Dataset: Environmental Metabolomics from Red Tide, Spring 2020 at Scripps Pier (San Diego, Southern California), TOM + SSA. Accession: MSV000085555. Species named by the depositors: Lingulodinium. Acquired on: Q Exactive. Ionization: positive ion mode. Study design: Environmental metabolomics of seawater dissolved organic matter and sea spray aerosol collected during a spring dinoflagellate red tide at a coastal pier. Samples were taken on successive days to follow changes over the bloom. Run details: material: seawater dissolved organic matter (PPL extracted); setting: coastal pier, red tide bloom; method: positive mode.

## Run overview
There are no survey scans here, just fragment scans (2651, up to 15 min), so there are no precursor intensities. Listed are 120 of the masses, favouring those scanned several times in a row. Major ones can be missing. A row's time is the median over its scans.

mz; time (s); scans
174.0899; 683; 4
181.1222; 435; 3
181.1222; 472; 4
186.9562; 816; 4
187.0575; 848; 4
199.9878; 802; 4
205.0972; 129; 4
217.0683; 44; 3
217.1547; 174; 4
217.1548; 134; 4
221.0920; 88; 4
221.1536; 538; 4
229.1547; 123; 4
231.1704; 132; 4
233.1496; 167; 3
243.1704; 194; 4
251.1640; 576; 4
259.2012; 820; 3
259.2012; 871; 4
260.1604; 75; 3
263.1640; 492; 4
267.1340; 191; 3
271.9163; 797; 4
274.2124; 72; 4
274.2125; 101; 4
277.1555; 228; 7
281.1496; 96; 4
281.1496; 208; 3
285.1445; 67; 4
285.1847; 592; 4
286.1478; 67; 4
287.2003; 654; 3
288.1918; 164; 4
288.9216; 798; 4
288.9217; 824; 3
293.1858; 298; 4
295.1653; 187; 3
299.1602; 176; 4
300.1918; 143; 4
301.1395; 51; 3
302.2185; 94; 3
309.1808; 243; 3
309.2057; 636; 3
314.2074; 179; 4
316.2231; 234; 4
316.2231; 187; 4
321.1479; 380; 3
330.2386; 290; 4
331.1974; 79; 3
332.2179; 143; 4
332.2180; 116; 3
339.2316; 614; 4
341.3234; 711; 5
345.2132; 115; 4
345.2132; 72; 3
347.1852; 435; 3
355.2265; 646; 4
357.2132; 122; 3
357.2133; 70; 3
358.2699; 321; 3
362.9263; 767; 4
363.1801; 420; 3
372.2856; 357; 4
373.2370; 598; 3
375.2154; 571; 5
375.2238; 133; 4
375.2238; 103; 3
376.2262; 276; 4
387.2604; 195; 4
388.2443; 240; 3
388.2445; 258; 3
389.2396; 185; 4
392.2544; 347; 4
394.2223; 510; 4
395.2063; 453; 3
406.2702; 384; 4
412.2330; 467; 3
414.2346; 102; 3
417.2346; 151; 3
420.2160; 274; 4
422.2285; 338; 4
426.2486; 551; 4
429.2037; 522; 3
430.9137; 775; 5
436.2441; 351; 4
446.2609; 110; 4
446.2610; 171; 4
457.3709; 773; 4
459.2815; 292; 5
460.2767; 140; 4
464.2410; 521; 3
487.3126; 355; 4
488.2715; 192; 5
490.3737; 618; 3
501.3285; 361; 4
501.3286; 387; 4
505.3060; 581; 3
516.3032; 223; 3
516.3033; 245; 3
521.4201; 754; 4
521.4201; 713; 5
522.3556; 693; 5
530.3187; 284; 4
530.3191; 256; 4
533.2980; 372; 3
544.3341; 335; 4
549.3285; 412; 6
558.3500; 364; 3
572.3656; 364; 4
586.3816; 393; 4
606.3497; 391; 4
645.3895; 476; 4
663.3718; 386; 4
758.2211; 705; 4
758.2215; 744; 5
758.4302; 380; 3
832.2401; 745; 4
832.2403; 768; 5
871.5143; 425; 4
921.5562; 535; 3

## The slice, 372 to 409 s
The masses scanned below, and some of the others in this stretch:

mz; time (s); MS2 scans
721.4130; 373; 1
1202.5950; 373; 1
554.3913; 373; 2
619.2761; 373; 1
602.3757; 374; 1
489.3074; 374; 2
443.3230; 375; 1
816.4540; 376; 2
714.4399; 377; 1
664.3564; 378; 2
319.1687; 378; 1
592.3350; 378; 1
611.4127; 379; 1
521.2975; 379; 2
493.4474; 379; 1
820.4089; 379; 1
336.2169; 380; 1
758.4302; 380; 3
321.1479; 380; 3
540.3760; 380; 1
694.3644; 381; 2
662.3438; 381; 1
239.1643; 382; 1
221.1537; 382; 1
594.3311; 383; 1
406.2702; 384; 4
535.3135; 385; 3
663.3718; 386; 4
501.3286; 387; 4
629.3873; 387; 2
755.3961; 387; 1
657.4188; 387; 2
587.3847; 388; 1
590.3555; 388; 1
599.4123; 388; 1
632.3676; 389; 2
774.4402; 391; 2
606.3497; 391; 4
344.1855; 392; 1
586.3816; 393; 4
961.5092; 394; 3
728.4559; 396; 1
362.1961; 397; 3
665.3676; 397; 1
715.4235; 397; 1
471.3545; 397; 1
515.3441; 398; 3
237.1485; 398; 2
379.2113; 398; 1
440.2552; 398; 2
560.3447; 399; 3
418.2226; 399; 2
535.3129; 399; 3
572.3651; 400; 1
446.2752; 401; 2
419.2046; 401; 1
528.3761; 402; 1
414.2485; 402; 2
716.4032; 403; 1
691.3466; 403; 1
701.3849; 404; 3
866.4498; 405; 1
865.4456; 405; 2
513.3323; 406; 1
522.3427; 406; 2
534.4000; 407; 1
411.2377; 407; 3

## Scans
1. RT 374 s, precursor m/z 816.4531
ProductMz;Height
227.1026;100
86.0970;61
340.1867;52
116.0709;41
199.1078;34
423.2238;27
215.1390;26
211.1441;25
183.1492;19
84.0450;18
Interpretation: By mass alone: 116.0709 C5H10NO2+, 86.0970 C5H12N+. No formula scored well. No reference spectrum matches.

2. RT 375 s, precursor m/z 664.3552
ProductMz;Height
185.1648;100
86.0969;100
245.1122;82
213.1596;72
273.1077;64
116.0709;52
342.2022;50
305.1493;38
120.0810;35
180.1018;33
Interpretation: Likely formula C32H49N5O10 ([M+H]+, ion C32H50N5O10+). Confidence 0.97.
Annotated peaks: 86.0969: C5H12N+; 116.0709: C5H10NO2+; 180.1018: C10H14NO2+; 185.1648: C10H21N2O+; 213.1596: C11H21N2O2+; 245.1122: C8H15N5O4+•; 273.1077: C11H17N2O6+; 305.1493: C16H21N2O4+; 342.2022: C16H28N3O5+

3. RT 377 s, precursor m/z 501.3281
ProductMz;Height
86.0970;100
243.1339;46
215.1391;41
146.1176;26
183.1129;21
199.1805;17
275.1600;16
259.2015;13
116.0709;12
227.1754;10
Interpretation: Likely formula C24H44N4O7 ([M+H]+, ion C24H45N4O7+). Confidence 0.93. Class: Polypeptides.
Annotated peaks: 86.0970: C5H12N+; 116.0709: C5H10NO2+; 146.1176: C7H16NO2+; 183.1129: C9H15N2O2+; 199.1805: C11H23N2O+; 215.1391: C10H19N2O3+; 227.1754: C12H23N2O2+; 243.1339: C11H19N2O4+; 259.2015: C13H27N2O3+; 275.1600: C12H23N2O5+

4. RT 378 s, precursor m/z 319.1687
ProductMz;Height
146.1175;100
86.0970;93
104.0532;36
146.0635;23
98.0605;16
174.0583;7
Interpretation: Likely formula C14H26N2O4S ([M+H]+, ion C14H27N2O4S+). Confidence 0.99. Class: Carboxylic acids and derivatives.
Possible structures for C14H26N2O4S [M+H]+ (probability): 0.20 COC(=O)C(CC(C)C)NC(=O)C(CCSC)NC(C)=O (in silico); 0.80 other
Annotated peaks: 86.0970: C5H12N+; 98.0605: C5H8NO+; 104.0532: C4H10NS+; 146.0635: C6H12NOS+ loss of C8H15NO3; 146.1175: C7H16NO2+ loss of C7H11NO2S; 174.0583: C7H12NO2S+ loss of C7H15NO2

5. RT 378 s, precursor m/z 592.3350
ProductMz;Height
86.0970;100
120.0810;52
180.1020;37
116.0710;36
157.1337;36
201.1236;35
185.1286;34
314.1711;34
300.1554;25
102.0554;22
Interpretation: By mass alone: 157.1337 C8H17N2O+, 116.0710 C5H10NO2+, 102.0554 C4H8NO2+. No formula scored well. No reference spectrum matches.

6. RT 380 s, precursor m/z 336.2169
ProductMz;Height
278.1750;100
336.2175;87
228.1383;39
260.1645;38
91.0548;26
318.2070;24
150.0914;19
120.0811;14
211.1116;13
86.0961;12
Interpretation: Likely formula C19H29NO4 ([M+H]+, ion C19H30NO4+). Confidence 0.93.
Annotated peaks: 86.0961: C5H12N+; 91.0548: C7H7+; 150.0914: C9H12NO+ loss of C10H18O3; 260.1645: C16H22NO2+ loss of C3H8O2; 278.1750: C16H24NO3+ loss of C3H6O; 318.2070: C19H28NO3+ loss of H2O; 336.2175: C19H30NO4+ (precursor)

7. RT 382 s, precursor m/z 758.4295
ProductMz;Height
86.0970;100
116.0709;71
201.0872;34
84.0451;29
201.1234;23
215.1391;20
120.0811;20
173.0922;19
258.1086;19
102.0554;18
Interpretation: Ion formula probably C34H60N7O12+. Confidence 0.68.
Annotated peaks: 84.0451: C4H6NO+; 86.0970: C5H12N+; 102.0554: C4H8NO2+; 116.0709: C5H10NO2+; 173.0922: C7H13N2O3+; 201.0872: C8H13N2O4+; 201.1234: C9H17N2O3+; 215.1391: C10H19N2O3+; 258.1086: C10H16N3O5+

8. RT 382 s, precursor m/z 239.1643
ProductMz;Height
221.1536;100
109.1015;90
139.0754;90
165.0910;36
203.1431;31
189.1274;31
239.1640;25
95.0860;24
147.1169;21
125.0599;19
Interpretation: Likely formula C14H22O3 ([M+H]+, ion C14H23O3+). Confidence 0.85.
Annotated peaks: 95.0860: C7H11+ loss of C7H12O3; 109.1015: C8H13+ loss of C6H10O3; 125.0599: C7H9O2+ loss of C7H14O; 139.0754: C8H11O2+ loss of C6H12O; 147.1169: C11H15+ loss of C3H8O3; 165.0910: C10H13O2+ loss of C4H10O; 189.1274: C13H17O+; 203.1431: C14H19O+ loss of 2 H2O; 221.1536: C14H21O2+ loss of H2O; 239.1640: C14H23O3+ (precursor)

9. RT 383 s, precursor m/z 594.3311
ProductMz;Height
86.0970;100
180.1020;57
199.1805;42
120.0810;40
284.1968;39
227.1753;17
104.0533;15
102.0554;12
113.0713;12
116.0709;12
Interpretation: Likely formula C29H47N5O6S ([M+H]+, ion C29H48N5O6S+). Confidence 1.00. Class: Polypeptides.
Annotated peaks: 86.0970: C5H12N+; 102.0554: C4H8NO2+; 104.0533: C4H10NS+; 113.0713: C5H9N2O+; 116.0709: C5H10NO2+; 180.1020: C10H14NO2+; 199.1805: C11H23N2O+; 227.1753: C12H23N2O2+; 284.1968: C14H26N3O3+

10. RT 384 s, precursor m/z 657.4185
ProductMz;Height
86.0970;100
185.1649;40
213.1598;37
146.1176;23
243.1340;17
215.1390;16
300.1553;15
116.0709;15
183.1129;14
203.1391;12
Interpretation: Likely formula C31H56N6O9 ([M+H]+, ion C31H57N6O9+). Confidence 0.93.
Annotated peaks: 86.0970: C5H12N+; 116.0709: C5H10NO2+; 146.1176: C7H16NO2+; 183.1129: C9H15N2O2+; 185.1649: C10H21N2O+; 203.1391: C9H19N2O3+; 213.1598: C11H21N2O2+; 215.1390: C10H19N2O3+; 243.1340: C11H19N2O4+; 300.1553: C13H22N3O5+

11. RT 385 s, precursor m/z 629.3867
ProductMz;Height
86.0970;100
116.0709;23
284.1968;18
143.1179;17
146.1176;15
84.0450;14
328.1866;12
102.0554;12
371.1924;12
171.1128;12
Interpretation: Candidate ion formulas, none certain: C29H53N6O9+, score 0.59. Top candidate: [M+H]+ of C29H52N6O9. Under C29H53N6O9+: fragment formulas: 371.1924 C16H27N4O6+, 328.1866 C15H26N3O5+, 284.1968 C14H26N3O3+, 171.1128 C8H15N2O2+, 146.1176 C7H16NO2+, 143.1179 C7H15N2O+, 116.0709 C5H10NO2+, 102.0554 C4H8NO2+, 86.0970 C5H12N+, 84.0450 C4H6NO+. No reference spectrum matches.

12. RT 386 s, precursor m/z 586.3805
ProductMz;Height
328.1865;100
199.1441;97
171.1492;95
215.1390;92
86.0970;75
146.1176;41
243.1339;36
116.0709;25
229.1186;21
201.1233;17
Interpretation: Likely formula C28H51N5O8 ([M+H]+, ion C28H52N5O8+). Confidence 0.97.
Annotated peaks: 86.0970: C5H12N+; 116.0709: C5H10NO2+; 146.1176: C7H16NO2+; 171.1492: C9H19N2O+; 199.1441: C10H19N2O2+; 201.1233: C9H17N2O3+; 215.1390: C10H19N2O3+; 229.1186: C10H17N2O4+; 243.1339: C11H19N2O4+; 328.1865: C15H26N3O5+

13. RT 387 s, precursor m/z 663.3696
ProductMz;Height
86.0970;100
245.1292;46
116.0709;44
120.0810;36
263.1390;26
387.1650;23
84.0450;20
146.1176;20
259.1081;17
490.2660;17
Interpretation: By mass alone: 146.1176 C7H16NO2+, 116.0709 C5H10NO2+, 86.0970 C5H12N+. No formula scored well. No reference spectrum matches.

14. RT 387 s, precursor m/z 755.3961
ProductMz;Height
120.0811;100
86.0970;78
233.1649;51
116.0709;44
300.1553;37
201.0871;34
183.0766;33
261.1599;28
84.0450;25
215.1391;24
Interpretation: Likely formula C38H54N6O10 ([M+H]+, ion C38H55N6O10+). Confidence 0.98.
Annotated peaks: 84.0450: C4H6NO+; 86.0970: C5H12N+; 116.0709: C5H10NO2+; 183.0766: C8H11N2O3+; 201.0871: C8H13N2O4+; 215.1391: C10H19N2O3+; 233.1649: C14H21N2O+; 261.1599: C15H21N2O2+; 300.1553: C13H22N3O5+

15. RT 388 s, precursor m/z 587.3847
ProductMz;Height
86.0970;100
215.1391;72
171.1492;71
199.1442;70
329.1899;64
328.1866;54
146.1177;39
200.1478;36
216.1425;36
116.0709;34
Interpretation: Likely formula C28H51N5O8 ([M+H]+, ion C28H52N5O8+). Confidence 0.87. Class: Carboxylic acids and derivatives. The selected precursor is its M+1 isotope peak.

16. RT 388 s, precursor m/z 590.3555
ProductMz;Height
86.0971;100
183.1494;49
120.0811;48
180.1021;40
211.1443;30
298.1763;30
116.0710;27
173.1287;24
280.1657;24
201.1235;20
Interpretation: By mass alone: 173.1287 C8H17N2O2+, 116.0710 C5H10NO2+. No formula scored well. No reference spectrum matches.

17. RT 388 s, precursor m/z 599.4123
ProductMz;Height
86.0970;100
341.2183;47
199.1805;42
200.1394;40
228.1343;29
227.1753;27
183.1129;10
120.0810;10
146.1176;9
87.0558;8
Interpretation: By mass alone: 146.1176 C7H16NO2+, 87.0558 C3H7N2O+, 86.0970 C5H12N+. Candidate ion formulas, none certain: C29H55N6O7+, score 0.46. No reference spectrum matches.

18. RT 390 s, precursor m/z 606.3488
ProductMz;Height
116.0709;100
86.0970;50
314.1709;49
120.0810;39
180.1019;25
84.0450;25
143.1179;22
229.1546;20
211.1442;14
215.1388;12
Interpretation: Likely formula C30H47N5O8 ([M+H]+, ion C30H48N5O8+). Confidence 0.97. Class: Polypeptides.
Annotated peaks: 84.0450: C4H6NO+; 86.0970: C5H12N+; 116.0709: C5H10NO2+; 143.1179: C7H15N2O+; 180.1019: C10H14NO2+; 211.1442: C11H19N2O2+; 215.1388: C10H19N2O3+; 229.1546: C11H21N2O3+; 314.1709: C14H24N3O5+

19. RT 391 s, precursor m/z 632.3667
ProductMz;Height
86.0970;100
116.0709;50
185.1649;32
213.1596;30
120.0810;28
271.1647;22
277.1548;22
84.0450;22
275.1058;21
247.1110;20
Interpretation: Likely formula C29H53N5O8S ([M+H]+, ion C29H54N5O8S+). Confidence 0.87.
Annotated peaks: 84.0450: C4H6NO+; 86.0970: C5H12N+; 116.0709: C5H10NO2+; 185.1649: C10H21N2O+; 213.1596: C11H21N2O2+; 271.1647: C13H23N2O4+; 275.1058: C11H19N2O4S+; 277.1548: C15H21N2O3+

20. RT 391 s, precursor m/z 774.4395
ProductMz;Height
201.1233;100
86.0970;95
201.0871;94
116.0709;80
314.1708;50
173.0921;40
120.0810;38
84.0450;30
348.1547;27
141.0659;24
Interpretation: Ion formula probably C38H60N7O10+. Confidence 0.51.
Annotated peaks: 84.0450: C4H6NO+; 86.0970: C5H12N+; 116.0709: C5H10NO2+; 141.0659: C6H9N2O2+; 173.0921: C7H13N2O3+; 201.0871: C8H13N2O4+; 201.1233: C9H17N2O3+; 314.1708: C14H24N3O5+

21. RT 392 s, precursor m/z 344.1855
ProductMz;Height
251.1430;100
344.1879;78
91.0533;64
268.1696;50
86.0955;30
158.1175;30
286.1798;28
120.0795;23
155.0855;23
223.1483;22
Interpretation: The ion is C20H26NO4+. Confidence 0.99.
Annotated peaks: 86.0955: C5H12N+; 155.0855: C12H11+ loss of C8H15NO4; 158.1175: C8H16NO2+ loss of C12H10O2; 223.1483: C17H19+ loss of C3H7NO4; 251.1430: C18H19O+ loss of C2H7NO3; 268.1696: C18H22NO+ loss of C2H4O3; 286.1798: C18H24NO2+ loss of C2H2O2; 344.1879: C20H26NO4+ (precursor)

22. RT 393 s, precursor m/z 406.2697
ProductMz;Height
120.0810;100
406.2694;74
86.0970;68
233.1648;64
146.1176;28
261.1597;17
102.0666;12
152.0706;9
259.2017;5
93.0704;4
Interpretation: Likely formula C22H35N3O4 ([M+H]+, ion C22H36N3O4+). Confidence 0.96. Class: Polypeptides.
Annotated peaks: 86.0970: C5H12N+; 93.0704: C7H9+; 102.0666: C3H8N3O+; 146.1176: C7H16NO2+; 152.0706: C8H10NO2+; 233.1648: C14H21N2O+ loss of C8H15NO3; 259.2017: C13H27N2O3+ loss of C9H9NO; 261.1597: C15H21N2O2+ loss of C7H15NO2; 406.2694: C22H36N3O4+ (precursor)

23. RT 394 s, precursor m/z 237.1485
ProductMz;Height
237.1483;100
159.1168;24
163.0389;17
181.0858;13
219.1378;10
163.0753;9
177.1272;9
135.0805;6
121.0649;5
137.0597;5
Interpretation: Neutral losses: H2O to 219.1378, C4H8 to 181.0858, C2H4O2 to 177.1272. By mass alone: 159.1168 C12H15+, 135.0805 C9H11O+, 121.0649 C8H9O+. No formula scored well. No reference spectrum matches.

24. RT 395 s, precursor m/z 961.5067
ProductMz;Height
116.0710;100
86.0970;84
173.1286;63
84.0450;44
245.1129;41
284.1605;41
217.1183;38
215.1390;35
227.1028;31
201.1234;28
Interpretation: By mass alone: 173.1286 C8H17N2O2+, 116.0710 C5H10NO2+. No formula scored well. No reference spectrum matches.

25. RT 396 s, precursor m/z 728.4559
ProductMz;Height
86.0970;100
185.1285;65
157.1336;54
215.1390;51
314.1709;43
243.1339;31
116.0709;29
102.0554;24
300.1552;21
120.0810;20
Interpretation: By mass alone: 157.1336 C8H17N2O+, 116.0709 C5H10NO2+, 102.0554 C4H8NO2+, 86.0970 C5H12N+. No formula scored well. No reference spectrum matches.

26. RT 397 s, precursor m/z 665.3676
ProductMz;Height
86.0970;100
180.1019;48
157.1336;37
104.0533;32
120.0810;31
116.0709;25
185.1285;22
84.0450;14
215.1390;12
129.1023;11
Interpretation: By mass alone: 157.1336 C8H17N2O+, 116.0709 C5H10NO2+, 86.0970 C5H12N+. No formula scored well. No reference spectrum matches.

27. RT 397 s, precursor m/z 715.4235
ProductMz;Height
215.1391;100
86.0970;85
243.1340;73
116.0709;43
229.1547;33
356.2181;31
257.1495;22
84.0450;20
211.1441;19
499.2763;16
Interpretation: By mass alone: 116.0709 C5H10NO2+, 86.0970 C5H12N+. No formula scored well. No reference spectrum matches.

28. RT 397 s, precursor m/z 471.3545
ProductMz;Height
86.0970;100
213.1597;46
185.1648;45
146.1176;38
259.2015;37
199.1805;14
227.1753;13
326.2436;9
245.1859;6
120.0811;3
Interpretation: Likely formula C24H46N4O5 ([M+H]+, ion C24H47N4O5+). Confidence 0.95. Class: Polypeptides.
Annotated peaks: 86.0970: C5H12N+; 146.1176: C7H16NO2+; 185.1648: C10H21N2O+; 199.1805: C11H23N2O+; 213.1597: C11H21N2O2+; 227.1753: C12H23N2O2+; 245.1859: C12H25N2O3+; 259.2015: C13H27N2O3+; 326.2436: C17H32N3O3+ loss of C7H15NO2

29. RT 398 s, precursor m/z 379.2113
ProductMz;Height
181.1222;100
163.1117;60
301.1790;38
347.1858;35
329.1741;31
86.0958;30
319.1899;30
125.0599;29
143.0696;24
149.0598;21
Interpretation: Neutral losses: CH4O to 347.1858, C2H4O2 to 319.1899. By mass alone: 163.1117 C11H15O+, 125.0599 C7H9O2+. No formula scored well. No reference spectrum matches.

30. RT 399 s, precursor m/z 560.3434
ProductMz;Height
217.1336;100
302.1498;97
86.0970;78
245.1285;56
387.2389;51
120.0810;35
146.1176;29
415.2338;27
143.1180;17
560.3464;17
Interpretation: Likely formula C29H45N5O6 ([M+H]+, ion C29H46N5O6+). Confidence 0.86. Class: Polypeptides.
Annotated peaks: 86.0970: C5H12N+; 143.1180: C7H15N2O+; 146.1176: C7H16NO2+; 217.1336: C13H17N2O+; 245.1285: C14H17N2O2+; 302.1498: C16H20N3O3+; 387.2389: C21H31N4O3+ loss of C8H15NO3; 415.2338: C22H31N4O4+ loss of C7H15NO2; 560.3464: C29H46N5O6+ (precursor)

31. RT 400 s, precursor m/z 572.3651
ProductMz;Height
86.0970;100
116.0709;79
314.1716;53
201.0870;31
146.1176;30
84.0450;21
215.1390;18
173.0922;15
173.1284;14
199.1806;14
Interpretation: Likely formula C27H49N5O8 ([M+H]+, ion C27H50N5O8+). Confidence 0.80.
Annotated peaks: 84.0450: C4H6NO+; 86.0970: C5H12N+; 116.0709: C5H10NO2+; 146.1176: C7H16NO2+; 173.0922: C7H13N2O3+; 173.1284: C8H17N2O2+; 199.1806: C11H23N2O+; 201.0870: C8H13N2O4+; 215.1390: C10H19N2O3+; 314.1716: C14H24N3O5+

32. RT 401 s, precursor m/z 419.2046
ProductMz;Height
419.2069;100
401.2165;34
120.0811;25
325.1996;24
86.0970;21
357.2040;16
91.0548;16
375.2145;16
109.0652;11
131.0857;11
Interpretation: Neutral losses: CO2 to 375.2145. By mass alone: 131.0857 C10H11+, 109.0652 C7H9O+, 91.0548 C7H7+, 86.0970 C5H12N+. No formula scored well. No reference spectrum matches.

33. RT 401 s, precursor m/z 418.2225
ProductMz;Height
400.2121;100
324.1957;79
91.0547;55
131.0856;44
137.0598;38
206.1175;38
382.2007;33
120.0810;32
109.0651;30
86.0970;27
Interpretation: The ion is C23H32NO6+. Confidence 0.99.
Annotated peaks: 86.0970: C5H12N+; 91.0547: C7H7+; 109.0651: C7H9O+; 131.0856: C10H11+; 137.0598: C8H9O2+; 206.1175: C12H16NO2+; 324.1957: C21H26NO2+ loss of C2H6O4; 382.2007: C23H28NO4+ loss of 2 H2O; 400.2121: C23H30NO5+ loss of H2O

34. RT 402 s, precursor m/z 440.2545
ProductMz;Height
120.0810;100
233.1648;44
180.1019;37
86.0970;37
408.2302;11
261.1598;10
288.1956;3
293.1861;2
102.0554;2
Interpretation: [M+H]+ of C25H33N3O4; a weak lead is COC(=O)C(Cc1ccccc1)NC(=O)C(CC(C)C)NC(=O)C(N)Cc1ccccc1 or something close to it. Confidence 0.52.
Possible structures for C25H33N3O4 [M+H]+ (probability): 0.24 COC(=O)C(Cc1ccccc1)NC(=O)C(CC(C)C)NC(=O)C(N)Cc1ccccc1; 0.06 COC(=O)C(Cc1ccccc1)NC(=O)C(Cc1ccccc1)NC(=O)C(N)CC(C)C (in silico); 0.70 other
Annotated peaks: 86.0970: C5H12N+; 180.1019: C10H14NO2+; 233.1648: C14H21N2O+; 261.1598: C15H21N2O2+ loss of C10H13NO2

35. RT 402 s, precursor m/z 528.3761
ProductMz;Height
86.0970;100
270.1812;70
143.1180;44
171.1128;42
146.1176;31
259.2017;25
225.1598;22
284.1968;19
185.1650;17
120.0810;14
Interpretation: By mass alone: 171.1128 C8H15N2O2+, 146.1176 C7H16NO2+, 143.1180 C7H15N2O+, 86.0970 C5H12N+. No formula scored well. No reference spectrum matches.

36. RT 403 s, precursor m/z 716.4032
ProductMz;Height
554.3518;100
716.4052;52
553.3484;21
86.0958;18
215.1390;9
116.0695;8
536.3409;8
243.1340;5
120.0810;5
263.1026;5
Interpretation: Neutral losses: C6H10O5 to 554.3518. No formula scored well. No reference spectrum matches.

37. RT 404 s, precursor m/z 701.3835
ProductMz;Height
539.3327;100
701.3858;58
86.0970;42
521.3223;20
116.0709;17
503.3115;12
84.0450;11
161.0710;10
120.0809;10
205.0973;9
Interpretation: Neutral losses: C6H10O5 to 539.3327, C6H12O6 to 521.3223. By mass alone: 116.0709 C5H10NO2+, 86.0970 C5H12N+, 84.0450 C4H6NO+. No formula scored well. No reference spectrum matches.

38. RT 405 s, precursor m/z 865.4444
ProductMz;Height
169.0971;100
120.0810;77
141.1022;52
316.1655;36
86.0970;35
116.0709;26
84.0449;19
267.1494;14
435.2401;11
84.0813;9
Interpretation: By mass alone: 169.0971 C8H13N2O2+, 141.1022 C7H13N2O+, 116.0709 C5H10NO2+, 86.0970 C5H12N+, 84.0813 C5H10N+, 84.0449 C4H6NO+. No formula scored well. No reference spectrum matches.

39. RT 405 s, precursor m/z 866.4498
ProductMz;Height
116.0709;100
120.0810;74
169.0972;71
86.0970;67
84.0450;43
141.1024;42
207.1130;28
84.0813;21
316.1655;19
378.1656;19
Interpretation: By mass alone: 169.0972 C8H13N2O2+, 141.1024 C7H13N2O+, 116.0709 C5H10NO2+, 86.0970 C5H12N+, 84.0813 C5H10N+. No formula scored well. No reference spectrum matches.

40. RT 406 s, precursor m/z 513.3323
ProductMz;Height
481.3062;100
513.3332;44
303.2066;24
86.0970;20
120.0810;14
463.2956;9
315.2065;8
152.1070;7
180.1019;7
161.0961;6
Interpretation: Likely formula C30H44N2O5 ([M+H]+, ion C30H45N2O5+). Confidence 0.84.
Annotated peaks: 86.0970: C5H12N+; 152.1070: C9H14NO+; 161.0961: C11H13O+; 180.1019: C10H14NO2+; 303.2066: C18H27N2O2+; 315.2065: C19H27N2O2+ loss of C11H18O3; 463.2956: C29H39N2O3+; 481.3062: C29H41N2O4+ loss of CH4O; 513.3332: C30H45N2O5+ (precursor)

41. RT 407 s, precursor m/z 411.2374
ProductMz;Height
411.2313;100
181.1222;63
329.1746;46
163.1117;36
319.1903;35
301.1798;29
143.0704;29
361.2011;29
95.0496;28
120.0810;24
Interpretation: By mass alone: 163.1117 C11H15O+, 143.0704 C7H11O3+, 95.0496 C6H7O+. No formula scored well. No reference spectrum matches.

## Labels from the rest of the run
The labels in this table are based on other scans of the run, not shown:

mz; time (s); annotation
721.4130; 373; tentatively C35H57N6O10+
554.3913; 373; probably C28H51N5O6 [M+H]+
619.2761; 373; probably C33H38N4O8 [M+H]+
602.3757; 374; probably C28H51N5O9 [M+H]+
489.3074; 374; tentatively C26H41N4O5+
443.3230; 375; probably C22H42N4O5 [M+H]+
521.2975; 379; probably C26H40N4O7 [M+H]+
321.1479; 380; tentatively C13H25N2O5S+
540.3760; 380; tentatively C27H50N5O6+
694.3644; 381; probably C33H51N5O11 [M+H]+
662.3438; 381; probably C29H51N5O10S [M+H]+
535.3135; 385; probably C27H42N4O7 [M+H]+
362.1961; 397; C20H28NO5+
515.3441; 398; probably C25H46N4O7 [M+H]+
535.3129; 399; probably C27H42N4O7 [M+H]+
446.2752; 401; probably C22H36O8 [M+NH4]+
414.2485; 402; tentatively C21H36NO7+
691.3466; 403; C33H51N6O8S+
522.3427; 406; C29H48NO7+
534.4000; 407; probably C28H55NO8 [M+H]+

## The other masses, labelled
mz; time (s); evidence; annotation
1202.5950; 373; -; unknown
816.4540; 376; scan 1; unknown
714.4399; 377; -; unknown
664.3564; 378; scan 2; probably C32H49N5O10 [M+H]+
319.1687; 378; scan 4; probably C14H26N2O4S [M+H]+
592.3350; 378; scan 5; unknown
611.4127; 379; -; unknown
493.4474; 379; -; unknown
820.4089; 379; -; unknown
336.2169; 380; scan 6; probably C19H29NO4 [M+H]+
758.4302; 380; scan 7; tentatively C34H60N7O12+
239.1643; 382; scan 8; probably C14H22O3 [M+H]+
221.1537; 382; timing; probably [M+H-H2O]+ of the molecule that gives 239.1643 (C14H22O3)
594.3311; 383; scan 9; probably C29H47N5O6S [M+H]+
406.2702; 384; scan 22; probably C22H35N3O4 [M+H]+
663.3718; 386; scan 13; unknown
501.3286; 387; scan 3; probably C24H44N4O7 [M+H]+
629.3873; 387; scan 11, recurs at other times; unknown (perhaps background, or a peak's tail)
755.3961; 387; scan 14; probably C38H54N6O10 [M+H]+
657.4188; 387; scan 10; probably C31H56N6O9 [M+H]+
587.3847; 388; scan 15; perhaps an isotope peak of C28H52N5O8+
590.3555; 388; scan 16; unknown
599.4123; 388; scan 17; unknown
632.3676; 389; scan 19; probably C29H53N5O8S [M+H]+
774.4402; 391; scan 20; tentatively C38H60N7O10+
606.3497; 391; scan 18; probably C30H47N5O8 [M+H]+
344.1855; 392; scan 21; C20H26NO4+
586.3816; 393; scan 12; probably C28H51N5O8 [M+H]+
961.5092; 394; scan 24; unknown
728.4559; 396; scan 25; unknown
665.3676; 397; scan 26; unknown
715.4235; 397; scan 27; unknown
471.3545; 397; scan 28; probably C24H46N4O5 [M+H]+
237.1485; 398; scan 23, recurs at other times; unknown (perhaps background, or a peak's tail)
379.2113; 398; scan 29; unknown
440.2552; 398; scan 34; tentatively COC(=O)C(Cc1ccccc1)NC(=O)C(CC(C)C)NC(=O)C(N)Cc1ccccc1 or an isomer, C25H33N3O4 [M+H]+
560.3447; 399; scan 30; probably C29H45N5O6 [M+H]+
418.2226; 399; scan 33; C23H32NO6+
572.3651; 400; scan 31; probably C27H49N5O8 [M+H]+
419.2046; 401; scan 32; unknown
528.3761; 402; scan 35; unknown
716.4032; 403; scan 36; unknown
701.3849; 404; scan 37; unknown
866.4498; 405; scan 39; unknown
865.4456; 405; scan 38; unknown
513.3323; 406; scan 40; probably C30H44N2O5 [M+H]+
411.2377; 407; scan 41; unknown

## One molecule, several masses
- At 382 s, 2 masses probably come from one molecule, C14H22O3: 239.1643 [M+H]+ and 221.1537 [M+H-H2O]+.